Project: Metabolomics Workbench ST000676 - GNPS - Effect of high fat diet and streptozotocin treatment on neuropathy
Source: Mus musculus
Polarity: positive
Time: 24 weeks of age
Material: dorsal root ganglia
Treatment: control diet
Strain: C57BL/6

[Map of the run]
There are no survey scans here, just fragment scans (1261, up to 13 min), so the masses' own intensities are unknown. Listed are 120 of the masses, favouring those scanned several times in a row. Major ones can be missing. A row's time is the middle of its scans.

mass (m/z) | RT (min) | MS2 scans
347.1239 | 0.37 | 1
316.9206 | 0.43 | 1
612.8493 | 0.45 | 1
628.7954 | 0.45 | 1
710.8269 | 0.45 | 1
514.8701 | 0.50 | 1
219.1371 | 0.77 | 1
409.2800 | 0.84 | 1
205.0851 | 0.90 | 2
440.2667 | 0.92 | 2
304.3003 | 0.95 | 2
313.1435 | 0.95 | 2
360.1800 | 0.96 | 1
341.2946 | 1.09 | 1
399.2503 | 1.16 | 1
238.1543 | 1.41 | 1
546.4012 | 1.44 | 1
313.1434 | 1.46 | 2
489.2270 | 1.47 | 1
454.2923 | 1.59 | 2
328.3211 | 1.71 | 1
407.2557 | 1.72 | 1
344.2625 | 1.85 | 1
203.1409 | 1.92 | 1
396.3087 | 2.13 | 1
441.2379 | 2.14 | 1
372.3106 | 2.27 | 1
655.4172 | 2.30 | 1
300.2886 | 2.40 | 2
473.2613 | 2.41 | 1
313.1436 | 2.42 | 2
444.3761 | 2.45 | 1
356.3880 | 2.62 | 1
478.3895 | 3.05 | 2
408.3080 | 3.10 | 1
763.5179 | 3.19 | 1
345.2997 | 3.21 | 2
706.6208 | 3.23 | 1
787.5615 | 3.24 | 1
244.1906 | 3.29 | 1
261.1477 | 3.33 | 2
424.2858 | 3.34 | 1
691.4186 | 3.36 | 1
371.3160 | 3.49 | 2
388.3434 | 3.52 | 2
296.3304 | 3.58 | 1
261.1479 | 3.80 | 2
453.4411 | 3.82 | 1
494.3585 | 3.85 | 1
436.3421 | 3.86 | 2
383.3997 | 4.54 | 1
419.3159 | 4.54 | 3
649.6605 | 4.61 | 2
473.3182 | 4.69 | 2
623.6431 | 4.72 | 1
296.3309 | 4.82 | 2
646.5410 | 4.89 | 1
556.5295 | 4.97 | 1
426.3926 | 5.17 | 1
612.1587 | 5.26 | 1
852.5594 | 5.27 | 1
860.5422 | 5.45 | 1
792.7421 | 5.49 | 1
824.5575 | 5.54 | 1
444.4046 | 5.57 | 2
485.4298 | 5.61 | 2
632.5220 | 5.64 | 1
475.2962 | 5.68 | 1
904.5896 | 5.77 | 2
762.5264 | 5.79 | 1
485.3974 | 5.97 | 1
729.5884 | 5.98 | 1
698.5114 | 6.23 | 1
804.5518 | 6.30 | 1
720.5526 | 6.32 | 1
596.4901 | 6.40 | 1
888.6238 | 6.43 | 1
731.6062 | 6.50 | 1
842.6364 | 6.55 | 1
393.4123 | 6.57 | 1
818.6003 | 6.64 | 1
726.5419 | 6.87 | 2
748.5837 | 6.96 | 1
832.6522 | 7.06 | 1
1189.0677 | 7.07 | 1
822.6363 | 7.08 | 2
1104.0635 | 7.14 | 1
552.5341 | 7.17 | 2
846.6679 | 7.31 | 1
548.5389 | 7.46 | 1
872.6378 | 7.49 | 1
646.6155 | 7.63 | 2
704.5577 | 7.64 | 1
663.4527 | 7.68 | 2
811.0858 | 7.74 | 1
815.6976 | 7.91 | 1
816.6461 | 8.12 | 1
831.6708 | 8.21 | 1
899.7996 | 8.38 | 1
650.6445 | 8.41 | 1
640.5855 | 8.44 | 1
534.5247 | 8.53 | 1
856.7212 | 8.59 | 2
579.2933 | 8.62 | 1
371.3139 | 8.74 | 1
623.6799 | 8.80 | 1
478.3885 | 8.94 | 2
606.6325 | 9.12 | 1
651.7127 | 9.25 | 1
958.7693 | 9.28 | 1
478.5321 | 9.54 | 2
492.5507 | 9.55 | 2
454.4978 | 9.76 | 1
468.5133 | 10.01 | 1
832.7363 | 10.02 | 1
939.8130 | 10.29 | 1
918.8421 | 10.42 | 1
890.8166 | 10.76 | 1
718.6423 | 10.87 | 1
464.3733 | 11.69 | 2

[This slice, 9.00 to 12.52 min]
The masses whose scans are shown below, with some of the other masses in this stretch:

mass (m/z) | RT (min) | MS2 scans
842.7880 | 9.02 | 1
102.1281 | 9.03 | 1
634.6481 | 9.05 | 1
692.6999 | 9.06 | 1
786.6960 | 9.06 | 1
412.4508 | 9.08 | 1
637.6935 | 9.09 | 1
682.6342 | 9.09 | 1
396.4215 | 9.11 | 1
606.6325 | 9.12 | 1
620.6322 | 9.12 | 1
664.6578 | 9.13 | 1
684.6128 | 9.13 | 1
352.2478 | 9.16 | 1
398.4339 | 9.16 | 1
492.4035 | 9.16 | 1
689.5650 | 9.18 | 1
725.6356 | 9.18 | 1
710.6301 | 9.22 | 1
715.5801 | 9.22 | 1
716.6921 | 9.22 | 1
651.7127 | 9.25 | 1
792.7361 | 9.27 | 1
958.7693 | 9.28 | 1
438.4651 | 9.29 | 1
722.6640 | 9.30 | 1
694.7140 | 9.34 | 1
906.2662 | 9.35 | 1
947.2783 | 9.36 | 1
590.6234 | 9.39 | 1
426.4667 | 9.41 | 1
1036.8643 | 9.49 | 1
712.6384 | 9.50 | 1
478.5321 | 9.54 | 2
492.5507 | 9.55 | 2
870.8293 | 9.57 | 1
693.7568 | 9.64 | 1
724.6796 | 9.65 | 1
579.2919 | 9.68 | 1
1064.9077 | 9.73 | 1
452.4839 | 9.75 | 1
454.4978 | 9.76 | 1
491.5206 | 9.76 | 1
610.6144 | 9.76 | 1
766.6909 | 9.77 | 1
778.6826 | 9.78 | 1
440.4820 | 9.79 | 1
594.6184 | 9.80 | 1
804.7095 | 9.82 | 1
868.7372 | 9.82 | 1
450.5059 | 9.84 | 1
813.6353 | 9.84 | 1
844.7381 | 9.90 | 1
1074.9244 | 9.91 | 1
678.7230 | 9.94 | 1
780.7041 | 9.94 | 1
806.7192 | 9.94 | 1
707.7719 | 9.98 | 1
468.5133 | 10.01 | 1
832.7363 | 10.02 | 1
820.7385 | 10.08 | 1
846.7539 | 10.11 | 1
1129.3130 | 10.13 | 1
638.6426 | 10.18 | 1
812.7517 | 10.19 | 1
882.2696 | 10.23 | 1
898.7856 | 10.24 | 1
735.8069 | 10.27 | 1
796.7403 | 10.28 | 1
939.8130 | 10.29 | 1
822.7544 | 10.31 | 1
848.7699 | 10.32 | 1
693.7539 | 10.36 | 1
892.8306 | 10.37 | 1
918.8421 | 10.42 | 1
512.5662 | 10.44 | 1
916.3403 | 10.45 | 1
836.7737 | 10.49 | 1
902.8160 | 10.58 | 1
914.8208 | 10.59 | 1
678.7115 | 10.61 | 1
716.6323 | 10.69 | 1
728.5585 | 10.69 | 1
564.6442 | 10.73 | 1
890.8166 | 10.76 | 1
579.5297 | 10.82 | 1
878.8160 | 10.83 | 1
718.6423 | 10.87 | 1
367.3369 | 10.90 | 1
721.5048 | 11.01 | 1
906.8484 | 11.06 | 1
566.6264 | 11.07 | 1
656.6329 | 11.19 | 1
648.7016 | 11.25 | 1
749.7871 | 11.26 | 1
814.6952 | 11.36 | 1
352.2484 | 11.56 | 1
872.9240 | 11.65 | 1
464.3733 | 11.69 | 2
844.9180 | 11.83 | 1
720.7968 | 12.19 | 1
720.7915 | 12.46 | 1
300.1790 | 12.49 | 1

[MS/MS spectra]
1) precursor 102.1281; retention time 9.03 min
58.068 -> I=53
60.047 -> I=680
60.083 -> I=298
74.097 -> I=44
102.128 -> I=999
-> Tentative composition C6H16N+.

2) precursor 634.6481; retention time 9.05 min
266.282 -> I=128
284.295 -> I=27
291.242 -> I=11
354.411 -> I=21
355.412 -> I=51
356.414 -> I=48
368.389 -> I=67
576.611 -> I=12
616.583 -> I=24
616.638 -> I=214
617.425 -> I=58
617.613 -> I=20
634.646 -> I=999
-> Tentative composition C42H84NO2+. Another ion of the same compound would help confirm this.

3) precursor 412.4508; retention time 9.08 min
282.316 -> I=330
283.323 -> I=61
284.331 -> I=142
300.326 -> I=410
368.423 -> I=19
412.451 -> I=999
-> Ion C27H58NO+, likely [M]+ of C27H58NO; structure open.
Assigned peaks: 412.451 precursor; 368.423 C25H54N+ loss of C2H4O; 300.326 C19H42NO+; 284.331 C19H42N+; 282.316 C19H40N+

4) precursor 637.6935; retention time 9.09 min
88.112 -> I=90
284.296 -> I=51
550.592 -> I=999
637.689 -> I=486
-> Likely inorganic or metal-containing ion.

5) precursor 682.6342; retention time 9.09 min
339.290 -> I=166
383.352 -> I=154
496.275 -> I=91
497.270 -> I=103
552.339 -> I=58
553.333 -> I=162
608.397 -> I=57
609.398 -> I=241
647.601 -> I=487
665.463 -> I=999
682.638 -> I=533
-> The ion is C42H84NO5+.

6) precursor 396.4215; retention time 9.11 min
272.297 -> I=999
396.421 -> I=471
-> Tentative composition C26H54NO+. A better scan would help confirm this.

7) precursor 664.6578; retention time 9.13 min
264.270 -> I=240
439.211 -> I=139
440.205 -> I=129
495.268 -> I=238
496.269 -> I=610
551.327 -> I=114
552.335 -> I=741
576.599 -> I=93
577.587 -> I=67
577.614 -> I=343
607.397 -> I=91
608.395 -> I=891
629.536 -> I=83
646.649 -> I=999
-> Ion C43H86NO3+, likely [M+H]+ of C43H85NO3; structure open.

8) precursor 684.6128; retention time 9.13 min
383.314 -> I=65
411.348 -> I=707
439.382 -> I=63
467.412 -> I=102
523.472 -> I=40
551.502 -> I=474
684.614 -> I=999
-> triacylglycerol; TG 38:0; C41H78O6; [M+NH4]+. Sum composition; the individual chains are not resolved.
Assigned peaks: 684.614 precursor; 551.502 C35H67O4+; 523.472 C33H63O4+; 467.412 C29H55O4+; 411.348 C25H47O4+; 383.314 C23H43O4+

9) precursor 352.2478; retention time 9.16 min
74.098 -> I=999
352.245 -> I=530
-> The ion is C20H34NO4+. A better scan would help confirm this.

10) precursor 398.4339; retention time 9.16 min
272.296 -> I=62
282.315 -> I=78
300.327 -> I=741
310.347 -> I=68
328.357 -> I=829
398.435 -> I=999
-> The ion is C26H56NO+.
Assigned peaks: 398.435 precursor; 328.357 C21H46NO+ loss of C5H10; 310.347 C21H44N+ loss of C5H12O; 300.327 C19H42NO+ loss of C7H14; 282.315 C19H40N+; 272.296 C17H38NO+

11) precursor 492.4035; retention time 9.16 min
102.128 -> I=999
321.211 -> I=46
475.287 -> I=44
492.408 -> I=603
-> Low-mass fragments fit 102.128 C6H16N+. Ranked ion formulas (unconfirmed): C30H54NO4+ 0.12. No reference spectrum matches.

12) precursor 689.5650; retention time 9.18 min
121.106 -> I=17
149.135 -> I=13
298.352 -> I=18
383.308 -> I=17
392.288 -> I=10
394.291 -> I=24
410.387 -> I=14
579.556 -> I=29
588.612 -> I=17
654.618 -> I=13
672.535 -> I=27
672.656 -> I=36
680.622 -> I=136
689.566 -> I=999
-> Appears at about the same time as scan 8, and together they fit one molecule, C41H78O6, as [M+NH4]+ there and [M+Na]+ here. That would make the ion C41H78NaO6+.

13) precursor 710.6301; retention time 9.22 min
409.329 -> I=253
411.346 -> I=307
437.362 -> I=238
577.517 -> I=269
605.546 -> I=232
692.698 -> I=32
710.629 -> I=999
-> triacylglycerol; TG 40:1; C43H80O6; [M+NH4]+.
Assigned peaks: 710.629 precursor; 577.517 C37H69O4+; 437.362 C27H49O4+; 411.346 C25H47O4+; 409.329 C25H45O4+

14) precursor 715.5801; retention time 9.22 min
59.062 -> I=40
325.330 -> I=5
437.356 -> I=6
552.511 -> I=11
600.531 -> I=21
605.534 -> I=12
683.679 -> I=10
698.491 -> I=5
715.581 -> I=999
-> Appears at about the same time as scan 13, and the two masses fit one molecule, C43H80O6, as [M+NH4]+ there and [M+Na]+ here. So this ion is probably C43H80NaO6+.

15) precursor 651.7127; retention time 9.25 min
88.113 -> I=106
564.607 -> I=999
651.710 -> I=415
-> Likely inorganic or metal-containing ion. A better scan would help confirm this.

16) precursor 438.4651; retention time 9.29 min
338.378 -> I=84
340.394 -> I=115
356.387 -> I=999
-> Ranked ion formulas (unconfirmed): C29H60NO+ 0.84. If right, neutral C29H59NO, [M+H]+. Under C29H60NO+: fragments: 356.387 C23H50NO+, 340.394 C23H50N+, 338.378 C23H48N+. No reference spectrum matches.

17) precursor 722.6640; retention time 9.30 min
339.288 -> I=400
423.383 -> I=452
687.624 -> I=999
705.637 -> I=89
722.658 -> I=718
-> Level 3: DG 18:1_24:1 | C45H84O5 | [M+NH4]+.
Assigned peaks: 722.658 precursor; 705.637 C45H85O5+ loss of NH3; 687.624 C45H83O4+ loss of H2O + NH3; 423.383 C27H51O3+; 339.288 C21H39O3+

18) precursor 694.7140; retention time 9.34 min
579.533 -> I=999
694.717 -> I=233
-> Likely inorganic or metal-containing ion.

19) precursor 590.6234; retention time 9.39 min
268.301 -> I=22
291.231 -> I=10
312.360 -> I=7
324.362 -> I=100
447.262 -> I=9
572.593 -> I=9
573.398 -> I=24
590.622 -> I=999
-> Tentative composition C40H80NO+.
Possible structures for C40H79NO [M+H]+ (probability): N-[(E)-docos-13-enyl]octadecanamide, CCCCCCCCC=CCCCCCCCCCCCCNC(=O)CCCCCCCCCCCCCCCCC (0.42); N-[(Z)-octadec-9-enyl]docosanamide, CCCCCCCCC=CCCCCCCCCNC(=O)CCCCCCCCCCCCCCCCCCCCC (0.21); not listed (0.37)
Assigned peaks: 590.622 precursor; 324.362 C22H46N+; 312.360 C21H46N+; 268.301 C18H38N+

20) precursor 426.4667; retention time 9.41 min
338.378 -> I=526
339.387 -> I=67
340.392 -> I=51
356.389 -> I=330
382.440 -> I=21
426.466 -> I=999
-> The ion is C28H60NO+.
Assigned peaks: 426.466 precursor; 382.440 C26H56N+ loss of C2H4O; 356.389 C23H50NO+ loss of C5H10; 340.392 C23H50N+ loss of C5H10O; 338.378 C23H48N+ loss of C5H12O

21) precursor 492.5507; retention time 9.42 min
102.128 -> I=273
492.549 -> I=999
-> The ion is C34H70N+.
Assigned peaks: 492.549 precursor; 102.128 C6H16N+

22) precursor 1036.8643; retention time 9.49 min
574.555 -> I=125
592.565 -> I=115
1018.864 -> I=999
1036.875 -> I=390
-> Ion C62H118NO10+, likely [M+H]+ of C62H117NO10; structure open.
Assigned peaks: 1036.875 precursor; 1018.864 C62H116NO9+ loss of H2O; 592.565 C38H74NO3+; 574.555 C38H72NO2+

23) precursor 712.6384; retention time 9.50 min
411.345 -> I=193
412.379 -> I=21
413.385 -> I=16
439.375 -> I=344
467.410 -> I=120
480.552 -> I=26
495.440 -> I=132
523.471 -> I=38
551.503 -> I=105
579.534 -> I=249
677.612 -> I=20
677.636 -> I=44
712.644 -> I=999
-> Tentative composition C43H86NO6+.
Assigned peaks: 712.644 precursor; 677.612 C43H81O5+ loss of H2O + NH3; 579.534 C37H71O4+; 551.503 C35H67O4+; 523.471 C33H63O4+; 495.440 C31H59O4+; 480.552 C33H70N+; 467.410 C29H55O4+; 439.375 C27H51O4+; 412.379 C25H50NO3+; 411.345 C25H47O4+

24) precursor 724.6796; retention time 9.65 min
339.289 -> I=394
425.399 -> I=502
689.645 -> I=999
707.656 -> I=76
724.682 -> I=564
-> Fragments are those of a diacylglycerol. Mass fits DG 18:1_24:0, C45H86O5, as [M+NH4]+.
Assigned peaks: 724.682 precursor; 707.656 C45H87O5+ loss of NH3; 689.645 C45H85O4+ loss of H2O + NH3; 425.399 C27H53O3+; 339.289 C21H39O3+

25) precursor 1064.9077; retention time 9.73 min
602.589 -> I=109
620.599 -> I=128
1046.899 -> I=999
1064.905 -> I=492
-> Ion C64H122NO10+, likely [M+H]+ of C64H121NO10; structure open.
Possible structures for C64H121NO10 [M+H]+ (probability): CCCCCCC=CCCCCCCCCCC(=O)OC1C(OCC(NC(=O)C(O)CCCCCCCCCCCCCCCCCCCC)C(O)C=CCCCCCCCCCCCCC)OC(CO)C(O)C1O (0.29); not listed (0.71)
Assigned peaks: 1064.905 precursor; 1046.899 C64H120NO9+ loss of H2O; 620.599 C40H78NO3+; 602.589 C40H76NO2+

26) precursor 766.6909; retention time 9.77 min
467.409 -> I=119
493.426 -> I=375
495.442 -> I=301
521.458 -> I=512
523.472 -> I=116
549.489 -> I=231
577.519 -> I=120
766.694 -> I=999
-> Level 3: TG 44:1 | C47H88O6 | [M+NH4]+. Only the total of carbons and double bonds is known.
Assigned peaks: 766.694 precursor; 577.519 C37H69O4+; 549.489 C35H65O4+; 523.472 C33H63O4+; 521.458 C33H61O4+; 495.442 C31H59O4+; 493.426 C31H57O4+; 467.409 C29H55O4+

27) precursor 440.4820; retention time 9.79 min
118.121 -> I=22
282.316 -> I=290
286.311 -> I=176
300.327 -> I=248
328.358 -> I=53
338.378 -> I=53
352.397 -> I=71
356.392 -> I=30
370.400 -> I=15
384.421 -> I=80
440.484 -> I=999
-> The ion is C29H62NO+.
Assigned peaks: 440.484 precursor; 384.421 C25H54NO+ loss of C4H8; 338.378 C23H48N+; 328.358 C21H46NO+; 300.327 C19H42NO+; 286.311 C18H40NO+; 282.316 C19H40N+

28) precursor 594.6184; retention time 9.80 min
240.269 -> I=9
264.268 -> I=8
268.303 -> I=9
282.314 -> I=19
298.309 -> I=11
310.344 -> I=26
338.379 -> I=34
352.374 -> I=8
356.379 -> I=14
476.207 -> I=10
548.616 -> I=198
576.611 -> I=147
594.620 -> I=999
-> Ion C39H80NO2+, likely [M+H]+ of C39H79NO2; structure open.
Assigned peaks: 594.620 precursor; 576.611 C39H78NO+ loss of H2O; 548.616 C38H78N+ loss of CH2O2; 338.379 C23H48N+; 298.309 C19H40NO+; 282.314 C19H40N+; 264.268 C18H34N+; 240.269 C16H34N+

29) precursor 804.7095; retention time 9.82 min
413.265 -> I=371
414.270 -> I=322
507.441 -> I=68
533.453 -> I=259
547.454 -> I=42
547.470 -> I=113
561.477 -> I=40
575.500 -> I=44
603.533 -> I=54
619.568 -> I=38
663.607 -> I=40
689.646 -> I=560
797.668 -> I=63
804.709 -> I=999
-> The ion is C50H94NO6+.
Assigned peaks: 804.709 precursor; 619.568 C40H75O4+; 603.533 C39H71O4+; 575.500 C37H67O4+; 547.470 C35H63O4+; 533.453 C34H61O4+; 507.441 C32H59O4+

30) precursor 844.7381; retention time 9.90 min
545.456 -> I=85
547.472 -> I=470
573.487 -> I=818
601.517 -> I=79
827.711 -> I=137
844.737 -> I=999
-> [M+NH4]+ of TG 50:4, C53H94O6 (rule-based lipid annotation).
Assigned peaks: 844.737 precursor; 827.711 C53H95O6+ loss of NH3; 601.517 C39H69O4+; 573.487 C37H65O4+; 547.472 C35H63O4+; 545.456 C35H61O4+

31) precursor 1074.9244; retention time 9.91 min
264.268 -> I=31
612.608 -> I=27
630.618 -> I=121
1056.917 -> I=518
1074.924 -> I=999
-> Ion C66H124NO9+, likely [M+H]+ of C66H123NO9; structure open.
Possible structures for C66H123NO9 [M+H]+ (probability): CCCCCCC=CCCCCCCCCCC(=O)OC1C(OCC(NC(=O)CCCCCCCCCCCCCC=CCCCCCCCC)C(O)C=CCCCCCCCCCCCCC)OC(CO)C(O)C1O (in silico) (0.17); not listed (0.83)
Assigned peaks: 1074.924 precursor; 1056.917 C66H122NO8+ loss of H2O; 630.618 C42H80NO2+; 612.608 C42H78NO+; 264.268 C18H34N+

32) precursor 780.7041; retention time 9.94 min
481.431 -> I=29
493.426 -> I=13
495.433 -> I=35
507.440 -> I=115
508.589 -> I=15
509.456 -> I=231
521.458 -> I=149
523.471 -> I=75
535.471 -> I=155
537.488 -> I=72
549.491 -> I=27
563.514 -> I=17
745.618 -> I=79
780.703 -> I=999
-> Lipid: TG 45:1 (C48H90O6, [M+NH4]+).
Assigned peaks: 780.703 precursor; 537.488 C34H65O4+; 535.471 C34H63O4+; 523.471 C33H63O4+; 521.458 C33H61O4+; 509.456 C32H61O4+; 507.440 C32H59O4+; 493.426 C31H57O4+

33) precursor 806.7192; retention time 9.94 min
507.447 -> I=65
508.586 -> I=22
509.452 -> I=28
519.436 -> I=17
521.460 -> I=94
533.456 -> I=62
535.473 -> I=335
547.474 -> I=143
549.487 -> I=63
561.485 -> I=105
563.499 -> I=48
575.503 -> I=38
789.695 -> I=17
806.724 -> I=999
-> Lipid: TG 47:2 (C50H92O6, [M+NH4]+). Sum composition; the individual chains are not resolved.
Assigned peaks: 806.724 precursor; 789.695 C50H93O6+ loss of NH3; 575.503 C37H67O4+; 561.485 C36H65O4+; 549.487 C35H65O4+; 547.474 C35H63O4+; 535.473 C34H63O4+; 533.456 C34H61O4+

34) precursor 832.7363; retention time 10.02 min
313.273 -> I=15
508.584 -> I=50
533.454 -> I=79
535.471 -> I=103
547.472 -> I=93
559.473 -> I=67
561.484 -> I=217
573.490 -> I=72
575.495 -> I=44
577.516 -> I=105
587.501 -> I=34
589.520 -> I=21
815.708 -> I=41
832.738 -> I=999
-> The ion is C52H98NO6+. Likely class: Glycerolipids.
Assigned peaks: 832.738 precursor; 815.708 C52H95O6+ loss of NH3; 589.520 C38H69O4+; 587.501 C38H67O4+; 577.516 C37H69O4+; 573.490 C37H65O4+; 561.484 C36H65O4+; 559.473 C36H63O4+; 547.472 C35H63O4+; 535.471 C34H63O4+; 533.454 C34H61O4+; 508.584 C35H74N+; 313.273 C19H37O3+

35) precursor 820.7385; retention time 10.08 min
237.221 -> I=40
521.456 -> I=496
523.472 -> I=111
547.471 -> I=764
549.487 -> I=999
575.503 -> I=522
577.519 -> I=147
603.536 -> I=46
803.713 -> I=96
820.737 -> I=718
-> triacylglycerol; TG 48:2; C51H94O6; [M+NH4]+. Only the total of carbons and double bonds is known.
Assigned peaks: 820.737 precursor; 803.713 C51H95O6+ loss of NH3; 603.536 C39H71O4+; 577.519 C37H69O4+; 575.503 C37H67O4+; 549.487 C35H65O4+; 547.471 C35H63O4+; 523.472 C33H63O4+; 521.456 C33H61O4+; 237.221 C16H29O+

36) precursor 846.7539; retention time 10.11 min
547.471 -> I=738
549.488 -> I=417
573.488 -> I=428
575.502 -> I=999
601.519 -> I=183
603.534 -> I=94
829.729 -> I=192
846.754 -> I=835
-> triacylglycerol; TG 50:3; C53H96O6; [M+NH4]+.
Assigned peaks: 846.754 precursor; 829.729 C53H97O6+ loss of NH3; 603.534 C39H71O4+; 601.519 C39H69O4+; 575.502 C37H67O4+; 573.488 C37H65O4+; 549.488 C35H65O4+; 547.471 C35H63O4+

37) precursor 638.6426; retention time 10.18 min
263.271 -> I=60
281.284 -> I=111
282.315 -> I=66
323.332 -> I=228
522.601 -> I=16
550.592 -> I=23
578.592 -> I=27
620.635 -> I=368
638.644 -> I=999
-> Ion C41H84NO3+, likely [M+H]+ of C41H83NO3; structure open.
Assigned peaks: 638.644 precursor; 620.635 C41H82NO2+ loss of H2O; 550.592 C37H76NO+ loss of C4H8O2; 323.332 C22H43O+; 282.315 C19H40N+; 281.284 C19H37O+

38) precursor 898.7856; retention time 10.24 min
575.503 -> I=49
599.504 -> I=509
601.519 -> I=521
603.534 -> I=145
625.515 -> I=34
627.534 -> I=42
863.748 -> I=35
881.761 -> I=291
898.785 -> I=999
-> triacylglycerol; TG 54:5; C57H100O6; [M+NH4]+.
Assigned peaks: 898.785 precursor; 881.761 C57H101O6+ loss of NH3; 863.748 C57H99O5+ loss of H2O + NH3; 627.534 C41H71O4+; 625.515 C41H69O4+; 603.534 C39H71O4+; 601.519 C39H69O4+; 599.504 C39H67O4+; 575.503 C37H67O4+

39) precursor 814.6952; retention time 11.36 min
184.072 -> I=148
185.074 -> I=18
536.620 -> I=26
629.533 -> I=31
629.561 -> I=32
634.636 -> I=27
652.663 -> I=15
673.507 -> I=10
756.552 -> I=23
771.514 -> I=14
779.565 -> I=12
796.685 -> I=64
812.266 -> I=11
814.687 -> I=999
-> Mass differences fit H2O to 796.685, C6H12O6 to 634.636. No confident formula. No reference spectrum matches.

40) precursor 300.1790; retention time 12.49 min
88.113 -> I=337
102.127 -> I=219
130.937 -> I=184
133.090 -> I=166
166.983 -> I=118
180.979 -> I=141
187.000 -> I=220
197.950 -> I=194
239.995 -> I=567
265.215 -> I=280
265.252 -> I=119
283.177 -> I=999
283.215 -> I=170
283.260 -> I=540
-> Tentative composition C15H26NO5+.

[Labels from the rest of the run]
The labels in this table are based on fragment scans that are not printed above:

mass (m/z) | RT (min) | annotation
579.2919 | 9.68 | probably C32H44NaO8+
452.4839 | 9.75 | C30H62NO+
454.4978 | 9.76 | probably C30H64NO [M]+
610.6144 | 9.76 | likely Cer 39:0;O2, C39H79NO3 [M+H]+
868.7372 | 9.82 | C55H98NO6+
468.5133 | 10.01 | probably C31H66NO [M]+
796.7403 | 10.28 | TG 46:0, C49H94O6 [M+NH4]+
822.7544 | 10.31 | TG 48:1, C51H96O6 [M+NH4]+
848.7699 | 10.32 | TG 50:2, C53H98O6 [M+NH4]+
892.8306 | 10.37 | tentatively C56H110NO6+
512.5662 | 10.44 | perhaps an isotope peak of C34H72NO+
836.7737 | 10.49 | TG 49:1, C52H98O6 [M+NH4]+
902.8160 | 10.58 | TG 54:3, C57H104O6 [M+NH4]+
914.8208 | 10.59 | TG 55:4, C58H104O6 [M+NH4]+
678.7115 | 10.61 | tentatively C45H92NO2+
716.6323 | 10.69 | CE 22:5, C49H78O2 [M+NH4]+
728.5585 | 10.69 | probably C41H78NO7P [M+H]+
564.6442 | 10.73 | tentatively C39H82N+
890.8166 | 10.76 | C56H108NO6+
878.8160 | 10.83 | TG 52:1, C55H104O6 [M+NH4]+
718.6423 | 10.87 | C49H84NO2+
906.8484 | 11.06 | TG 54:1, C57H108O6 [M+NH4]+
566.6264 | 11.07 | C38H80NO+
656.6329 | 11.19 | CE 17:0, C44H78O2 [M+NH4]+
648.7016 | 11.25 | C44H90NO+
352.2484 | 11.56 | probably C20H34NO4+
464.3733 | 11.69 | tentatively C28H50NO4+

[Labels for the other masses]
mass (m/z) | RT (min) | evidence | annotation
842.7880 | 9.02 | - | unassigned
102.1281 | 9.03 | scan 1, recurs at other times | tentatively C6H16N+ (perhaps background, or a peak's tail)
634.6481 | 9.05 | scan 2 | tentatively C42H84NO2+
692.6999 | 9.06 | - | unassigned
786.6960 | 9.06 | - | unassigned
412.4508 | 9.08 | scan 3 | probably C27H58NO [M]+
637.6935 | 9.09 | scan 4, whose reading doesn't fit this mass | unassigned
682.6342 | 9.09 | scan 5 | probably C42H84NO5+
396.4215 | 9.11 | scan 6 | tentatively C26H54NO+
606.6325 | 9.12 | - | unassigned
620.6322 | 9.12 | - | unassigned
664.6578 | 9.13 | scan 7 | probably C43H85NO3 [M+H]+
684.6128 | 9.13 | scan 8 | TG 38:0, C41H78O6 [M+NH4]+
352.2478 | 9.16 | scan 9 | probably C20H34NO4+
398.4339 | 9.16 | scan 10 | C26H56NO+
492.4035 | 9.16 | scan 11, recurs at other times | unassigned (perhaps background, or a peak's tail)
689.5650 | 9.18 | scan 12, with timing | probably [M+Na]+ of the molecule that gives 684.6128 (TG 38:0)
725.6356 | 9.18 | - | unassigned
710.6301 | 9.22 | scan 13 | TG 40:1, C43H80O6 [M+NH4]+
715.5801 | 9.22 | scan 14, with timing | probably [M+Na]+ of the molecule that gives 710.6301 (TG 40:1)
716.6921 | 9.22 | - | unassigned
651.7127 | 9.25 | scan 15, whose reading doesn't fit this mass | unassigned
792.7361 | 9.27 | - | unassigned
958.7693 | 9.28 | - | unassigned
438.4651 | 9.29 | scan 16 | unassigned
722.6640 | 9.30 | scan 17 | DG 18:1_24:1, C45H84O5 [M+NH4]+
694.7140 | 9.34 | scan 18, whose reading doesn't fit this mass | unassigned
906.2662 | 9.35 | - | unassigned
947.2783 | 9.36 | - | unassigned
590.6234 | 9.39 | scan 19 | tentatively C40H80NO+
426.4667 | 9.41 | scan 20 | C28H60NO+
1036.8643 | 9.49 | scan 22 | probably C62H117NO10 [M+H]+
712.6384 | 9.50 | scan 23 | tentatively C43H86NO6+
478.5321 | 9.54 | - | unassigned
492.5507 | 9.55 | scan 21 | C34H70N+
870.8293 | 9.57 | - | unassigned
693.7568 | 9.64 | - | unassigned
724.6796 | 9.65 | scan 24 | DG 18:1_24:0, C45H86O5 [M+NH4]+
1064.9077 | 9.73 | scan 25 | probably C64H121NO10 [M+H]+
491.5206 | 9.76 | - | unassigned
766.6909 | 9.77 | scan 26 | TG 44:1, C47H88O6 [M+NH4]+
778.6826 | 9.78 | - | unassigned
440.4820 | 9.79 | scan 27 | C29H62NO+
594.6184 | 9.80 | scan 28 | probably C39H79NO2 [M+H]+
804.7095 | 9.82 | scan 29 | C50H94NO6+
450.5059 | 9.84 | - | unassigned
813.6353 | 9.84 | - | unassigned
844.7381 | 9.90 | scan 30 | TG 50:4, C53H94O6 [M+NH4]+
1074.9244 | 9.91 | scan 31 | probably C66H123NO9 [M+H]+
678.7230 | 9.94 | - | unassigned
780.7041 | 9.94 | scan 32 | TG 45:1, C48H90O6 [M+NH4]+
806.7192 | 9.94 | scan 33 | TG 47:2, C50H92O6 [M+NH4]+
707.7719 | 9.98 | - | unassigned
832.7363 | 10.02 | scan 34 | C52H98NO6+
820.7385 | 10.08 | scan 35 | TG 48:2, C51H94O6 [M+NH4]+
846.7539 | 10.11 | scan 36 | TG 50:3, C53H96O6 [M+NH4]+
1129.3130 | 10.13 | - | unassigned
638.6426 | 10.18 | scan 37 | probably C41H83NO3 [M+H]+
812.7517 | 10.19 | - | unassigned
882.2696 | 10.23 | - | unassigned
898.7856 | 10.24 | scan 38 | TG 54:5, C57H100O6 [M+NH4]+
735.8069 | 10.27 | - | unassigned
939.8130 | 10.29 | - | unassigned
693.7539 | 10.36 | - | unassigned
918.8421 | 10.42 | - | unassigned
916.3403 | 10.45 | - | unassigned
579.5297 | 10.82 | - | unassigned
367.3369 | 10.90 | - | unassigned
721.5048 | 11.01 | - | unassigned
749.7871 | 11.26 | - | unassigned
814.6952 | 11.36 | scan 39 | unassigned
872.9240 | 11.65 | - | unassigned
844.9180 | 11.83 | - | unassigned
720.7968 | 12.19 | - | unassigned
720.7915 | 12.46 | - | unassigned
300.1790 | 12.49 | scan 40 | tentatively C15H26NO5+

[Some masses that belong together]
- At 9.13 min, 2 masses probably come from one molecule, TG 38:0 (C41H78O6): 684.6128 [M+NH4]+ and 689.5650 [M+Na]+.
- At 9.22 min, 2 masses probably come from one molecule, TG 40:1 (C43H80O6): 710.6301 [M+NH4]+ and 715.5801 [M+Na]+.